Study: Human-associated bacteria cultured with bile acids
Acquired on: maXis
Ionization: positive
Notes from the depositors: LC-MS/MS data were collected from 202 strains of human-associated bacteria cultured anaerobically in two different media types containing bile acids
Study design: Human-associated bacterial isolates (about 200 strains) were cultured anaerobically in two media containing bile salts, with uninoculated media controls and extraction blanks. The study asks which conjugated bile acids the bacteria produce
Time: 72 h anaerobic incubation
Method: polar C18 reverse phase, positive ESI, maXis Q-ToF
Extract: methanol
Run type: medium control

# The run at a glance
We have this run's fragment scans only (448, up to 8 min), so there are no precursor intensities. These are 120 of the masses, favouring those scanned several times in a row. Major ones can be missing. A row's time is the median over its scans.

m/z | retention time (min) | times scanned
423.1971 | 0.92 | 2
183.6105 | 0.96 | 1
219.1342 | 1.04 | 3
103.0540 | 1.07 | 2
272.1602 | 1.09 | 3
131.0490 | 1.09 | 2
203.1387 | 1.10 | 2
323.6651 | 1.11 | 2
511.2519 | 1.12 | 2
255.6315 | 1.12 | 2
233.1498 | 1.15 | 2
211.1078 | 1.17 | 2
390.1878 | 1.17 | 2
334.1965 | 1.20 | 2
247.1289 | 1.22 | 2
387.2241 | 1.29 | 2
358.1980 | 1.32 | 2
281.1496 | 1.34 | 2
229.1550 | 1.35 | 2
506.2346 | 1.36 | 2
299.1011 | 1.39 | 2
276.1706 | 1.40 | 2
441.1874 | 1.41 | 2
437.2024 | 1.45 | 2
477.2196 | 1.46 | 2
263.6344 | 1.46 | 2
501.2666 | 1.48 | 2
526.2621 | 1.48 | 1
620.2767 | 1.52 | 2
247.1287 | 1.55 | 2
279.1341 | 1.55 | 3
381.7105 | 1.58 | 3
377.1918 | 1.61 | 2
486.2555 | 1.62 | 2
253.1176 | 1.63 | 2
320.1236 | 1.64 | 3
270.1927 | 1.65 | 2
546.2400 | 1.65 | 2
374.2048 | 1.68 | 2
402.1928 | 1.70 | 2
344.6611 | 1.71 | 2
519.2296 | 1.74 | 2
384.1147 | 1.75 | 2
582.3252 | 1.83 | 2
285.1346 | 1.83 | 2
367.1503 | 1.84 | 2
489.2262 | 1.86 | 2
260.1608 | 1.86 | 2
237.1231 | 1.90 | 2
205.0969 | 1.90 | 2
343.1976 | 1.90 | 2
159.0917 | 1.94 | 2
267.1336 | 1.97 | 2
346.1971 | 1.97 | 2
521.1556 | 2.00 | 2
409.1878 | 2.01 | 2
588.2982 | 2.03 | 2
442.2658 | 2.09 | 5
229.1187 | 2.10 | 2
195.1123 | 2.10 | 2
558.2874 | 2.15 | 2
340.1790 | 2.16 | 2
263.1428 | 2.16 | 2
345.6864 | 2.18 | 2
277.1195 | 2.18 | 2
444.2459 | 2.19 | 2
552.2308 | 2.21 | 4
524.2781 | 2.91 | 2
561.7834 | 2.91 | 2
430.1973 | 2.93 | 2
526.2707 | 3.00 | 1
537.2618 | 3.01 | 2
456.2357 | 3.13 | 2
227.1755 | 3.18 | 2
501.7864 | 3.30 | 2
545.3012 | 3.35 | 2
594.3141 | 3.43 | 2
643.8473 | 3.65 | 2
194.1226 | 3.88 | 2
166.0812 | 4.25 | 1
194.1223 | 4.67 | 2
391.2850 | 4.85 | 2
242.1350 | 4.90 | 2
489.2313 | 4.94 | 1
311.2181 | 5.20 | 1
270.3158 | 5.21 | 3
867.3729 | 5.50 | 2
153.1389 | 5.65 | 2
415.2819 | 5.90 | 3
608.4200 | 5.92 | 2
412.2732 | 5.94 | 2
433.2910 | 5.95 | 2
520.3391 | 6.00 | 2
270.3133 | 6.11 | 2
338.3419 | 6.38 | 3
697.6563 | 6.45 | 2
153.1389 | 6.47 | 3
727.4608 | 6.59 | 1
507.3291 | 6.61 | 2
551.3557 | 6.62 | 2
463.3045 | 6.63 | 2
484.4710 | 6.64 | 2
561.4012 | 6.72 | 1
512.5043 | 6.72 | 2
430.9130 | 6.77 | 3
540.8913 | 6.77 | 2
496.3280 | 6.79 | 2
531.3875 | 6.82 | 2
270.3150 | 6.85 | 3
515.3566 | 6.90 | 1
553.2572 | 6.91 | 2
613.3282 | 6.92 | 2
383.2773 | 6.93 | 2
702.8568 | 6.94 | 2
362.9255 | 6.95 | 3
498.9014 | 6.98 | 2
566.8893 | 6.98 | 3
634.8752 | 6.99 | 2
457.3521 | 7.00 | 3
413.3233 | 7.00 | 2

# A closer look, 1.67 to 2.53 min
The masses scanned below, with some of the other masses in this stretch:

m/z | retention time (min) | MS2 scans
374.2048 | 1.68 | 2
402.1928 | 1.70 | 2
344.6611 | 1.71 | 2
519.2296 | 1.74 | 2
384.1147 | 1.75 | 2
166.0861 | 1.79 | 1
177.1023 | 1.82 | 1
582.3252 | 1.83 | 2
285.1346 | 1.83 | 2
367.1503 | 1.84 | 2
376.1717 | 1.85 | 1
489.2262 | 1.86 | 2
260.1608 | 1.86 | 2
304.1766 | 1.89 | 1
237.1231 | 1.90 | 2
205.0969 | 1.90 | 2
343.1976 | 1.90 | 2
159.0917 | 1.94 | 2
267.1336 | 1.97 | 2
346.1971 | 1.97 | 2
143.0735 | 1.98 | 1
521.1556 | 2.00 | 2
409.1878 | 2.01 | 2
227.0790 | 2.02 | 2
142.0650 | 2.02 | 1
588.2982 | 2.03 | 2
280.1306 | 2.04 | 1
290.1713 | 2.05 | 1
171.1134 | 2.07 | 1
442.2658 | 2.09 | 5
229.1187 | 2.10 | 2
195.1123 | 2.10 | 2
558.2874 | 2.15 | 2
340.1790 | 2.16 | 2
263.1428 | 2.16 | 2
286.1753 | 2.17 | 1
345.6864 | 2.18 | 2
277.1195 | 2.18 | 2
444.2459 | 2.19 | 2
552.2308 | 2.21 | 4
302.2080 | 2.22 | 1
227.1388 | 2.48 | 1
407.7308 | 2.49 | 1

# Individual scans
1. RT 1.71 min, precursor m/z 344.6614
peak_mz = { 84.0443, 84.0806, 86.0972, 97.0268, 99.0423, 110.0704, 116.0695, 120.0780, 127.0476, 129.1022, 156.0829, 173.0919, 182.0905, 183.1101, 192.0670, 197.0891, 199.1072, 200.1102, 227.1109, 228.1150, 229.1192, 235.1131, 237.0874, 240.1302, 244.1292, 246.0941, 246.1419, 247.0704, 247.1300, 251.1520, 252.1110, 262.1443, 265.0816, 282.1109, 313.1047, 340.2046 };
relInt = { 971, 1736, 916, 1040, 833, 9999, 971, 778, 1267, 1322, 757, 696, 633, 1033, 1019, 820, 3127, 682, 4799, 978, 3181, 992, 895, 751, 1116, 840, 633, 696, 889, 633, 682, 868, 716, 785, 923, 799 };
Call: Small ions: 110.0704 C5H8N3+, 86.0972 C5H12N+, 84.0806 C5H10N+, 84.0443 C4H6NO+. Commonly read as 110.0704 (histidine immonium), 84.0806 (lysine or pipecolate immonium), though other structures fit. Formula: undetermined. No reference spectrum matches.

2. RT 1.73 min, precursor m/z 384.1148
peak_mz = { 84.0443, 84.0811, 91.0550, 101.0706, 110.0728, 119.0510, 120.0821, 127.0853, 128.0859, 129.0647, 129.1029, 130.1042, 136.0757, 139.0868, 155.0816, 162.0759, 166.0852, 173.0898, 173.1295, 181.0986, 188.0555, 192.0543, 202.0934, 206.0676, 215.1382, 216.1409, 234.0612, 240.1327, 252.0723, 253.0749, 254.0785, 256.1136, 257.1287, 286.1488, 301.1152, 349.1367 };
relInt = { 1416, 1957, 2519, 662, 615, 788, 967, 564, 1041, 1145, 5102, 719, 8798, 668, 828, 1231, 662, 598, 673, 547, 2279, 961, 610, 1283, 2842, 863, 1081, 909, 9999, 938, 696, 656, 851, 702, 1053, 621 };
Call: Likely S-N6-succinyladenosine, O=C(O)CC(Nc1ncnc2c1ncn2C1OC(CO)C(O)C1O)C(=O)O (C14H17N5O8, [M+H]+). Estimated probability 0.78.
Structure candidates for C14H17N5O8 [M+H]+, most likely first:
  S-N6-succinyladenosine, O=C(O)CC(Nc1ncnc2c1ncn2C1OC(CO)C(O)C1O)C(=O)O (0.78)
  something else (0.22)
Fragment ions:
  301.1152 C11H17N4O6+ (C3HNO2 lost)
  252.0723 C9H10N5O4+ from *n1cnc2c(NC(CC(=O)O)C(=O)O)ncnc21
  206.0676 C8H8N5O2+
  202.0934 C6H12N5O3+
  162.0759 C6H12NO4+
  155.0816 C7H11N2O2+
  139.0868 C7H11N2O+
  136.0757 C8H10NO+
  129.1029 C6H13N2O+
  101.0706 C4H9N2O+
  91.0550 C7H7+
  84.0811 C5H10N+
  84.0443 C4H6NO+

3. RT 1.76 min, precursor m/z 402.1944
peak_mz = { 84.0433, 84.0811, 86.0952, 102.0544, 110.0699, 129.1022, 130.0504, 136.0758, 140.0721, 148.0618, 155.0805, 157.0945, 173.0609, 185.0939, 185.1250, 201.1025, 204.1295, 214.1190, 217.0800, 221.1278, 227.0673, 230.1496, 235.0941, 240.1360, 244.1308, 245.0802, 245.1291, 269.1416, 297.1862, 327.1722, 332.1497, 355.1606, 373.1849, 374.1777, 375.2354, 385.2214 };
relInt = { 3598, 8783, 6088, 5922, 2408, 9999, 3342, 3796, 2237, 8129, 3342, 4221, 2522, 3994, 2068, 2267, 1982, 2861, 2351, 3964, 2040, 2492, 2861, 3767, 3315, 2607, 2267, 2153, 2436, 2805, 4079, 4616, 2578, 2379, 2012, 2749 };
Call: Tentative composition C15H32NO11+. Possibly formed in the source.

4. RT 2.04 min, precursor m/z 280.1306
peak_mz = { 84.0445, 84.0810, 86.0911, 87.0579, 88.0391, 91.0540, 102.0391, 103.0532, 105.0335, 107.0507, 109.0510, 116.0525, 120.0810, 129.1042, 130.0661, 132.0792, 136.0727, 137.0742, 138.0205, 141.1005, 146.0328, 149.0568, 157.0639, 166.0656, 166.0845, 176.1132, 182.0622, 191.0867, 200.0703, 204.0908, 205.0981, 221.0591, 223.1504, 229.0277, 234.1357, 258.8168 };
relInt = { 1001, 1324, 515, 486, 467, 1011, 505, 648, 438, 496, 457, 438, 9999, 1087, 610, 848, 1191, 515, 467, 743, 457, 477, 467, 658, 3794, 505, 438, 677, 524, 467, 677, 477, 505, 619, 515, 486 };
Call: Likely formula C13H17N3O4 ([M+H]+, ion C13H18N3O4+). This scan alone may not settle the call. Estimated probability 0.84.
Structure candidates for C13H17N3O4 [M+H]+, most likely first:
  Gly-Gly-Phe, NCC(=O)NCC(=O)NC(Cc1ccccc1)C(=O)O (0.26)
  Phe-Gly-Gly, NC(Cc1ccccc1)C(=O)NCC(=O)NCC(=O)O (0.07)
  asparaginyl-phenylalanine, NC(=O)CC(N)C(=O)NC(Cc1ccccc1)C(=O)O (0.04)
  NC(=O)NCCC(=O)NC(Cc1ccccc1)C(=O)O (in silico) (0.03)
  something else (0.60)
Fragment ions:
  205.0981 C11H13N2O2+ (C2H5NO2 lost)
  200.0703 C12H10NO2+
  166.0656 C12H8N+
  157.0639 C11H9O+
  120.0810 C8H10N+
  105.0335 C7H5O+
  91.0540 C7H7+
  88.0391 C3H6NO2+
  84.0810 C5H10N+
  84.0445 C4H6NO+

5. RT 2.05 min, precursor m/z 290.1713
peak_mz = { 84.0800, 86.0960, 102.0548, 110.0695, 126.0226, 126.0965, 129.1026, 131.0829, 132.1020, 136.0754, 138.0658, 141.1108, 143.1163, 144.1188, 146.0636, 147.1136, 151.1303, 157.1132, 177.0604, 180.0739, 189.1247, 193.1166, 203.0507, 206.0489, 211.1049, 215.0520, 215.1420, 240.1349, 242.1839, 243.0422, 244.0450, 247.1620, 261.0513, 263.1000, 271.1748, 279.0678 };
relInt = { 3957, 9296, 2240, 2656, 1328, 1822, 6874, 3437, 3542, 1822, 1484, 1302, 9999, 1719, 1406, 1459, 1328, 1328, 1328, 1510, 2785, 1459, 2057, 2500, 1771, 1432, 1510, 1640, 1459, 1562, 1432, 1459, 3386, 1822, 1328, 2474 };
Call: Composition C12H24N3O5+; not identified further. This scan alone may not settle the call.

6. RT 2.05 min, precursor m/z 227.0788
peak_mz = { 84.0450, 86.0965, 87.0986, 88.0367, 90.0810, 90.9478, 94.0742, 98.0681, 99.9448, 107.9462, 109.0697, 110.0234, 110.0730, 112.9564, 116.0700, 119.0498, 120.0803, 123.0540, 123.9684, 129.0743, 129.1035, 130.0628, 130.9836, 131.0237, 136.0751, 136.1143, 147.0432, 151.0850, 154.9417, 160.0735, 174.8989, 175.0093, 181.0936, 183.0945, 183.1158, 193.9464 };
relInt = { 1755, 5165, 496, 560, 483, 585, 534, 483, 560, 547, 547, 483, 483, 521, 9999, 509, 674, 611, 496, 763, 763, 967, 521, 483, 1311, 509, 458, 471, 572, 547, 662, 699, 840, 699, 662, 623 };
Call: Small ions: 120.0803 C8H10N+, 116.0700 C5H10NO2+, 86.0965 C5H12N+, 84.0450 C4H6NO+. Commonly read as 86.0965 (leucine or isoleucine immonium), 84.0450 (glutamate or glutamine fragment), though other structures fit. Formula candidates: C6H16N2O5P+ 0.17. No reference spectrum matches.

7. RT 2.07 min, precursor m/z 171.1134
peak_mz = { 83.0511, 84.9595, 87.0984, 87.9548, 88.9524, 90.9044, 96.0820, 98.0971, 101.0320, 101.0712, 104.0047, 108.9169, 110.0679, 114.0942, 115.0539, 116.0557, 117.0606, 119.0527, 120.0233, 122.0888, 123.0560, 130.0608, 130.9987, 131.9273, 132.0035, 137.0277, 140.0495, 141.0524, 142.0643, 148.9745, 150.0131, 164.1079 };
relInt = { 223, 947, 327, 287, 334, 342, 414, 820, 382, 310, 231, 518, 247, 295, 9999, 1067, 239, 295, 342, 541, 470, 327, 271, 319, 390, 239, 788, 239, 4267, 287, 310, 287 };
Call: Tentative composition C8H15N2O2+. Some main peaks are unassigned, so the spectrum may be mixed.

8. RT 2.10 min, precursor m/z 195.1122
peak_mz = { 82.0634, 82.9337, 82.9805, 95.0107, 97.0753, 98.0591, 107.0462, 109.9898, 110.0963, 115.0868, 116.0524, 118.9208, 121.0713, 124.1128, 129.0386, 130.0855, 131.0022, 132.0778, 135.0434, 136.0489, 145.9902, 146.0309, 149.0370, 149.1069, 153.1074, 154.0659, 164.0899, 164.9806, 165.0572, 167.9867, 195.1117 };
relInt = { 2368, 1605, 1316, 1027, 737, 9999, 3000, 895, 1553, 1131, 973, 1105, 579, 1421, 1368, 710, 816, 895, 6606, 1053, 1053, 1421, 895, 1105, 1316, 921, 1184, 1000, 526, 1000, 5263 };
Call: Composition C10H15N2O2+; not identified further. This scan alone may not settle the call. Estimated probability 0.98.
Fragment ions:
  195.1117 C10H15N2O2+ precursor
  149.1069 C9H13N2+ (CH2O2 lost)
  135.0434 C8H7O2+ (C2H8N2 lost)
  130.0855 C6H12NO2+ (C4H3N lost)
  124.1128 C8H14N+ (C2HNO2 lost)
  115.0868 C5H11N2O+ (C5H4O lost)
  110.0963 C7H12N+ (C3H3NO2 lost)
  98.0591 C5H8NO+ (C5H7NO lost)
  97.0753 C5H9N2+ (C5H6O2 lost)

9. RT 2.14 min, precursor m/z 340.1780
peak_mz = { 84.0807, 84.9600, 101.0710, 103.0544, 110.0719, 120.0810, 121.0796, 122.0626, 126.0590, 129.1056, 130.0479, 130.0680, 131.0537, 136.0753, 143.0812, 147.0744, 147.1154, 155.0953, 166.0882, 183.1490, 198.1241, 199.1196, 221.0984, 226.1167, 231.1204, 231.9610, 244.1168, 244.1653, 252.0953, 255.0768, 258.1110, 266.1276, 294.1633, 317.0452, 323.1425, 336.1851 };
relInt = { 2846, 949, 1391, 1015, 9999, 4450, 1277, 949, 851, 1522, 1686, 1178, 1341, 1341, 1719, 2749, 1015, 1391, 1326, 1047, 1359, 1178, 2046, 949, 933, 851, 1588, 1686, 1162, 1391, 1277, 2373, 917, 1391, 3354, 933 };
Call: Tentatively Alogliptin, Cn1c(=O)cc(N2CCCC(N)C2)n(Cc2ccccc2C#N)c1=O (C18H21N5O2, [M+H]+). This scan alone may not settle the call. Estimated probability 0.50.
Structure candidates for C18H21N5O2 [M+H]+, most likely first:
  Alogliptin, Cn1c(=O)cc(N2CCCC(N)C2)n(Cc2ccccc2C#N)c1=O (0.50)
  something else (0.50)
Fragment ions:
  266.1276 C16H16N3O+ (C2H6N2O lost)
  258.1110 C13H14N4O2+•
  199.1196 C8H15N4O2+
  198.1241 C9H16N3O2+
  143.0812 C6H11N2O2+
  136.0753 C8H10NO+
  120.0810 C8H10N+
  110.0719 C5H8N3+
  103.0544 C8H7+
  101.0710 C4H9N2O+
  84.0807 C5H10N+

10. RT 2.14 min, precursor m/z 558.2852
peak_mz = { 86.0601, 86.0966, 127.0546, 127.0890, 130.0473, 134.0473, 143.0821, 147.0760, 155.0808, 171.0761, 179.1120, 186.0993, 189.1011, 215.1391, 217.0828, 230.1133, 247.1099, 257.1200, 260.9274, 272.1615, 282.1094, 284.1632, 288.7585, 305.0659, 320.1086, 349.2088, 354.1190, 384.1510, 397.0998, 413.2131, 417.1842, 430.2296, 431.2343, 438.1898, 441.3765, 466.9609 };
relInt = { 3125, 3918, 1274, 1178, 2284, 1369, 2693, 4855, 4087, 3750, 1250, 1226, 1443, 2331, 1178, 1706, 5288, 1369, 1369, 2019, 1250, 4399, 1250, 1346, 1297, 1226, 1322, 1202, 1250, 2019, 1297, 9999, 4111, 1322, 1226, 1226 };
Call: Tentative composition C23H40N7O9+. This scan alone may not settle the call. Estimated probability 0.62.
Fragment ions:
  430.2296 C18H32N5O7+
  413.2131 C17H29N6O6+
  384.1510 C15H22N5O7+
  354.1190 C16H20NO8+
  349.2088 C14H29N4O6+
  320.1086 C11H18N3O8+
  247.1099 C16H13N3+•
  230.1133 C9H16N3O4+
  215.1391 C10H19N2O3+
  186.0993 C6H12N5O2+
  171.0761 C7H11N2O3+
  155.0808 C7H11N2O2+
  147.0760 C5H11N2O3+
  143.0821 C6H11N2O2+
  134.0473 C7H6N2O+•
  127.0546 C10H7+
  86.0966 C5H12N+
  86.0601 C4H8NO+

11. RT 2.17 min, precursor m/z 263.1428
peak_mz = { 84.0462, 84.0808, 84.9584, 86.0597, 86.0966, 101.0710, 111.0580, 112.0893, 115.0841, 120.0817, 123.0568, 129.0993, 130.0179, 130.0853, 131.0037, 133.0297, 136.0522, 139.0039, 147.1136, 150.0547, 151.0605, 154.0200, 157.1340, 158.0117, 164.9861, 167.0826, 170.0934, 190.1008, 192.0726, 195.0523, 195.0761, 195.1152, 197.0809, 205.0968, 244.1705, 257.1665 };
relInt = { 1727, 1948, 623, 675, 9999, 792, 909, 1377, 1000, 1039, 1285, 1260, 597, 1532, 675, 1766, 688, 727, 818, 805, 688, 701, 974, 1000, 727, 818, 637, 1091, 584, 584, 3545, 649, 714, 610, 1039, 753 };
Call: Tentative composition C11H23N2O3S+. Estimated probability 0.55.
Fragment ions:
  195.1152 C7H19N2O2S+ (C4H4O lost)
  157.1340 C8H17N2O+
  147.1136 C6H15N2O2+
  130.0853 C6H12NO2+
  120.0817 C8H10N+
  101.0710 C4H9N2O+
  86.0966 C5H12N+
  86.0597 C4H8NO+
  84.0808 C5H10N+

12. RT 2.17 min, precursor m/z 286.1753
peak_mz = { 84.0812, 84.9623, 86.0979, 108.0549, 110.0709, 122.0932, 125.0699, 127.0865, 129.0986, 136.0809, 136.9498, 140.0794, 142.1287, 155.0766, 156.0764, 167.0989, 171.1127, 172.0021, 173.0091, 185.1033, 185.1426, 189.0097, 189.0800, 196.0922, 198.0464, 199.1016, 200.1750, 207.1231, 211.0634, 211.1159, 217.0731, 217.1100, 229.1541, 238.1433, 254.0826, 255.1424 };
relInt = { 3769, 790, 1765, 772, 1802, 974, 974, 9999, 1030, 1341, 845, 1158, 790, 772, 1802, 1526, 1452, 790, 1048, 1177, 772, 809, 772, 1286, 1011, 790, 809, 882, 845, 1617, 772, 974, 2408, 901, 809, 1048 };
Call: Likely formula C13H23N3O4 ([M+H]+, ion C13H24N3O4+). This scan alone may not settle the call. Estimated probability 0.80.
Structure candidates for C13H23N3O4 [M+H]+, most likely first:
  Gly-Pro-Ile, CCC(C)C(NC(=O)C1CCCN1C(=O)CN)C(=O)O (0.18)
  Gly-Pro-Leu, CC(C)CC(NC(=O)C1CCCN1C(=O)CN)C(=O)O (0.07)
  something else (0.75)
Fragment ions:
  229.1541 C11H21N2O3+ (C2H3NO lost)
  200.1750 C10H22N3O+ (C3H2O3 lost)
  171.1127 C8H15N2O2+
  156.0764 C6H10N3O2+
  127.0865 C6H11N2O+
  122.0932 C3H12N3O2+
  110.0709 C5H8N3+
  108.0549 C5H6N3+
  84.0812 C5H10N+

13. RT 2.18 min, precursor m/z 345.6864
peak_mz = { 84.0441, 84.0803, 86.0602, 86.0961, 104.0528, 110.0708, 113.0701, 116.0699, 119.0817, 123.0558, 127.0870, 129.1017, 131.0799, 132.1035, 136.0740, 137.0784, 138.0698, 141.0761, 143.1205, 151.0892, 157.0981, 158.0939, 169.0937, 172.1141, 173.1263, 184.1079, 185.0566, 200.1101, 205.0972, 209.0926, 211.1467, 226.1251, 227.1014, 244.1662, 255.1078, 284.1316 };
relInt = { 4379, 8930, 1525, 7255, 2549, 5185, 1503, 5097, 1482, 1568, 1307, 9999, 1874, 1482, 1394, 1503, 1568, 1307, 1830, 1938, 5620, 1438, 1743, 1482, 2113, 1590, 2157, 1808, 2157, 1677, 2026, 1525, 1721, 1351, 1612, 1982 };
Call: Small ions: 141.0761 C5H9N4O+, 127.0870 C6H11N2O+, 116.0699 C5H10NO2+, 113.0701 C5H9N2O+, 110.0708 C5H8N3+, 86.0961 C5H12N+, 86.0602 C4H8NO+, 84.0803 C5H10N+, 84.0441 C4H6NO+. Commonly read as 110.0708 (histidine immonium), 86.0961 (leucine or isoleucine immonium), 84.0803 (lysine or pipecolate immonium), though other structures fit. Formula: undetermined. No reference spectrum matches.

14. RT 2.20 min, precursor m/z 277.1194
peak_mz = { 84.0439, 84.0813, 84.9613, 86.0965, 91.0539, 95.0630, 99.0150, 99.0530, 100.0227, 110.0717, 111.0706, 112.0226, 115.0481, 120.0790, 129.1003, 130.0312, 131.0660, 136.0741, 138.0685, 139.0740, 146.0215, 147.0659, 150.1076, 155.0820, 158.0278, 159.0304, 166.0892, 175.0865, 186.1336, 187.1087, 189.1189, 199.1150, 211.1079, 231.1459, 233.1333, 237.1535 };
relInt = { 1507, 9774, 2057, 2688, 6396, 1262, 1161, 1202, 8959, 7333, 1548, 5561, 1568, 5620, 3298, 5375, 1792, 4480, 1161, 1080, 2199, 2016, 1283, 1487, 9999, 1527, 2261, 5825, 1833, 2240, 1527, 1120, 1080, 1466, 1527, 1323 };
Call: Tentative composition C14H17N2O4+. This scan alone may not settle the call. Some main peaks are unassigned, so the spectrum may be mixed.

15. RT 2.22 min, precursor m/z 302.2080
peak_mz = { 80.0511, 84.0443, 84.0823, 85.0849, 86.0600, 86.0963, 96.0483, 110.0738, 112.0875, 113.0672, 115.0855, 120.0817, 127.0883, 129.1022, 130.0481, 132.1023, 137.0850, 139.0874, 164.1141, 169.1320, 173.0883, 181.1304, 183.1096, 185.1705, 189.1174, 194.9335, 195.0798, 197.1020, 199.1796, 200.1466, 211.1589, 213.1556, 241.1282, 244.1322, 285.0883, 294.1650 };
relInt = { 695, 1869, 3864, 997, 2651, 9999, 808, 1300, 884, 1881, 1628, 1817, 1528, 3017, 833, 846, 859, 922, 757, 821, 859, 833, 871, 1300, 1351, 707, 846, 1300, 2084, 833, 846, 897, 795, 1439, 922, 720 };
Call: Tentative composition C14H28N3O4+. This scan alone may not settle the call. Estimated probability 0.87.
Structure candidates for C14H27N3O4 [M+H]+, most likely first:
  Ile-Gly-Ile, CCC(C)C(N)C(=O)NCC(=O)NC(C(=O)O)C(C)CC (0.12)
  Ile-Leu-Gly, CCC(C)C(N)C(=O)NC(CC(C)C)C(=O)NCC(=O)O (0.05)
  Ile-Ile-Gly, CCC(C)C(N)C(=O)NC(C(=O)NCC(=O)O)C(C)CC (0.05)
  Leu-Ile-Gly, CCC(C)C(NC(=O)C(N)CC(C)C)C(=O)NCC(=O)O (0.04)
  something else (0.74)
Fragment ions:
  199.1796 C11H23N2O+
  139.0874 C7H11N2O+
  132.1023 C6H14NO2+
  129.1022 C6H13N2O+
  120.0817 C8H10N+
  112.0875 C5H10N3+
  86.0963 C5H12N+
  86.0600 C4H8NO+
  84.0443 C4H6NO+

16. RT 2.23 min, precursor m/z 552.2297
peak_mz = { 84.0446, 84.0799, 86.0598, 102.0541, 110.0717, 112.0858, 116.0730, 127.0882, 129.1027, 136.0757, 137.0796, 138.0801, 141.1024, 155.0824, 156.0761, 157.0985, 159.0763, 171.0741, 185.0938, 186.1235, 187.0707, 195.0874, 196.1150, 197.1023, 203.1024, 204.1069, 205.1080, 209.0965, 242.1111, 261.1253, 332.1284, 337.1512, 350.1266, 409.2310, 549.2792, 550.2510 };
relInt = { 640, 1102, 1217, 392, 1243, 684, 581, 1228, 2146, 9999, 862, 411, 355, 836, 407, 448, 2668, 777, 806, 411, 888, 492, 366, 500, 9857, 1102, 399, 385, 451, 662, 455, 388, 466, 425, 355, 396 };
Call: Tentatively CC(NC(=O)C(N)CC(=O)O)C(=O)NC(Cc1ccc(O)cc1)C(=O)N1CCCC1C(=O)NC(CO)C(=O)O or a related isomer (C24H33N5O10, [M+H]+). Estimated probability 0.51.
Structure candidates for C24H33N5O10 [M+H]+, most likely first:
  CC(NC(=O)C(N)CC(=O)O)C(=O)NC(Cc1ccc(O)cc1)C(=O)N1CCCC1C(=O)NC(CO)C(=O)O (0.07)
  NCC(=O)NC(CCC(=O)O)C(=O)NC(Cc1ccc(O)cc1)C(=O)N1CCCC1C(=O)NC(CO)C(=O)O (in silico) (0.03)
  something else (0.90)
Fragment ions:
  203.1024 C8H15N2O4+
  187.0707 C7H11N2O4+
  186.1235 C8H16N3O2+
  159.0763 C6H11N2O3+
  156.0761 C6H10N3O2+
  155.0824 C7H11N2O2+
  136.0757 C8H10NO+
  129.1027 C6H13N2O+
  110.0717 C5H8N3+
  86.0598 C4H8NO+
  84.0799 C5H10N+
  84.0446 C4H6NO+

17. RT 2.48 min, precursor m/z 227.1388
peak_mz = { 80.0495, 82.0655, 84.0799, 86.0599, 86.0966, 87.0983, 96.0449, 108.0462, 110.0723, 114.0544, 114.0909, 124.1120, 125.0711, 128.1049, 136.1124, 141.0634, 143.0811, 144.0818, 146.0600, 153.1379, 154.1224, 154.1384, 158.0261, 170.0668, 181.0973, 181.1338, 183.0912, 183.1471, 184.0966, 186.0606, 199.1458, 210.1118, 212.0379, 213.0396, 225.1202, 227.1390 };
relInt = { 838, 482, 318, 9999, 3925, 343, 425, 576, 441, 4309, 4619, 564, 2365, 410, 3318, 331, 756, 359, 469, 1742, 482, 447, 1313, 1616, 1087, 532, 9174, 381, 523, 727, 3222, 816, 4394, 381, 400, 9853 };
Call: Likely cyclo(L-Leu-L-4-Hyp), CC(C)CC1NC(=O)C2CC(O)CN2C1=O or a close isomer (C11H18N2O3, [M+H]+). Estimated probability 0.81. Class: Carboxylic acids and derivatives.
Structure candidates for C11H18N2O3 [M+H]+, most likely first:
  cyclo(L-Leu-L-4-Hyp), CC(C)CC1NC(=O)C2CC(O)CN2C1=O (0.25)
  CC(C)CC1NC(=O)C2C(O)CCN2C1=O (0.13)
  CCC(C)C1NC(=O)C2CC(O)CN2C1=O (0.05)
  something else (0.57)
Fragment ions:
  227.1390 C11H19N2O3+ precursor
  210.1118 C11H16NO3+ (NH3 lost)
  181.1338 C10H17N2O+ (CH2O2 lost)
  181.0973 C9H13N2O2+ (C2H6O lost)
  154.1224 C9H16NO+ (C2H3NO2 lost)
  153.1379 C9H17N2+ (C2H2O3 lost)
  146.0600 C9H8NO+
  143.0811 C6H11N2O2+ (C5H8O lost)
  136.1124 C9H14N+ (C2H5NO3 lost)
  125.0711 C6H9N2O+
  124.1120 C8H14N+
  114.0909 C6H12NO+
  114.0544 C5H8NO2+
  96.0449 C5H6NO+
  86.0966 C5H12N+
  86.0599 C4H8NO+
  82.0655 C5H8N+
  80.0495 C5H6N+

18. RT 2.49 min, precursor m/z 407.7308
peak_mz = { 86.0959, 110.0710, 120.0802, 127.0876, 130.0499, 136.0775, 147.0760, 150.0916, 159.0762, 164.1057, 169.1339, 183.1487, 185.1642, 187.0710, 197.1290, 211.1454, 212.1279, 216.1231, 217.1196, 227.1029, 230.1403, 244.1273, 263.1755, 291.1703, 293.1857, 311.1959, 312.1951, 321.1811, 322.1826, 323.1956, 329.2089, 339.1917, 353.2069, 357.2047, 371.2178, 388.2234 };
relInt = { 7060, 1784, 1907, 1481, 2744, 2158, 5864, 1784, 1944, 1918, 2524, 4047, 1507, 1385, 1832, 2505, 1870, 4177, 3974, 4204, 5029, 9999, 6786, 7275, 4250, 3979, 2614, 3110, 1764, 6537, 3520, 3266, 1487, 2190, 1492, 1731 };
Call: Small ions: 169.1339 C9H17N2O+, 159.0762 C6H11N2O3+, 150.0916 C9H12NO+, 147.0760 C5H11N2O3+, 130.0499 C5H8NO3+, 120.0802 C8H10N+, 110.0710 C5H8N3+, 86.0959 C5H12N+. Commonly read as 120.0802 (phenylalanine immonium), 110.0710 (histidine immonium), 86.0959 (leucine or isoleucine immonium), though other structures fit. Formula: undetermined. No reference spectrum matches.

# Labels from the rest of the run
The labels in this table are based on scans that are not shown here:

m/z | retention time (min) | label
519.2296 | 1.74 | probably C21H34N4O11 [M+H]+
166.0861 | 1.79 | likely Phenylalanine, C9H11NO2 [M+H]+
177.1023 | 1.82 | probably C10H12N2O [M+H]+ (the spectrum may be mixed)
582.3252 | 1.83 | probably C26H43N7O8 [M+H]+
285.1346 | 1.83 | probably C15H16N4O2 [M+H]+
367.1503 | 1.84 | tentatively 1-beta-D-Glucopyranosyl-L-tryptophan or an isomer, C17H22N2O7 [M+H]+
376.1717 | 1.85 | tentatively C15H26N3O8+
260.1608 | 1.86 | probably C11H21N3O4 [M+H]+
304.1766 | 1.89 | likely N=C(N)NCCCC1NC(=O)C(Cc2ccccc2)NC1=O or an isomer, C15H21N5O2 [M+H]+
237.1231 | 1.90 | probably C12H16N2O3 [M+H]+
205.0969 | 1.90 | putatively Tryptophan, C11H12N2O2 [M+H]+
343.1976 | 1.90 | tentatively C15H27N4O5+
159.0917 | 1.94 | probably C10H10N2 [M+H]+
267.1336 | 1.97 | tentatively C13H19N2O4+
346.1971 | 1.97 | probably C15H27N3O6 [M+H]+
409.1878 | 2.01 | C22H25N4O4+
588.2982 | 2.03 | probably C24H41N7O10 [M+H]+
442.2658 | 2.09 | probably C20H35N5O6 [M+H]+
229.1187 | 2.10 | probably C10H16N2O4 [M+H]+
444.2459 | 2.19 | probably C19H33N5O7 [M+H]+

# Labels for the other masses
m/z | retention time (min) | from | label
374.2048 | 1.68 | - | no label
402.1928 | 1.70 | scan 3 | tentatively C15H32NO11+
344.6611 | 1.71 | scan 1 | no label
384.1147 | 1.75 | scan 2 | likely S-N6-succinyladenosine, C14H17N5O8 [M+H]+
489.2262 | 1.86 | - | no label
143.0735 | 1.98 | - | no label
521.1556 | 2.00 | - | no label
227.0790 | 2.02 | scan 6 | no label
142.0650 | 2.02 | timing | probably [M+H-NH3]+ of the molecule that gives 159.0917 (C10H10N2)
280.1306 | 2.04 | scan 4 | probably C13H17N3O4 [M+H]+
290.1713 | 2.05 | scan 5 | probably C12H24N3O5+
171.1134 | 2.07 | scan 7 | tentatively C8H15N2O2+ (the spectrum may be mixed)
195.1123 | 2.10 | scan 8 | probably C10H15N2O2+
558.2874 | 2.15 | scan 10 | tentatively C23H40N7O9+
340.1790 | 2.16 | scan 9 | tentatively Alogliptin, C18H21N5O2 [M+H]+
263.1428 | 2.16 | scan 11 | tentatively C11H23N2O3S+
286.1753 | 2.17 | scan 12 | probably C13H23N3O4 [M+H]+
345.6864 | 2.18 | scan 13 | no label
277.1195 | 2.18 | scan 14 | tentatively C14H17N2O4+ (the spectrum may be mixed)
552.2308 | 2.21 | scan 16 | tentatively CC(NC(=O)C(N)CC(=O)O)C(=O)NC(Cc1ccc(O)cc1)C(=O)N1CCCC1C(=O)NC(CO)C(=O)O or an isomer, C24H33N5O10 [M+H]+
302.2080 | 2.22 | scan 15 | tentatively C14H28N3O4+
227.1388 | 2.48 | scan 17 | likely cyclo(L-Leu-L-4-Hyp) or an isomer, C11H18N2O3 [M+H]+
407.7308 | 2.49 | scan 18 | no label

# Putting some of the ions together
- At 1.94 min, 2 masses probably come from one molecule, C10H10N2: 159.0917 [M+H]+ and 142.0650 [M+H-NH3]+.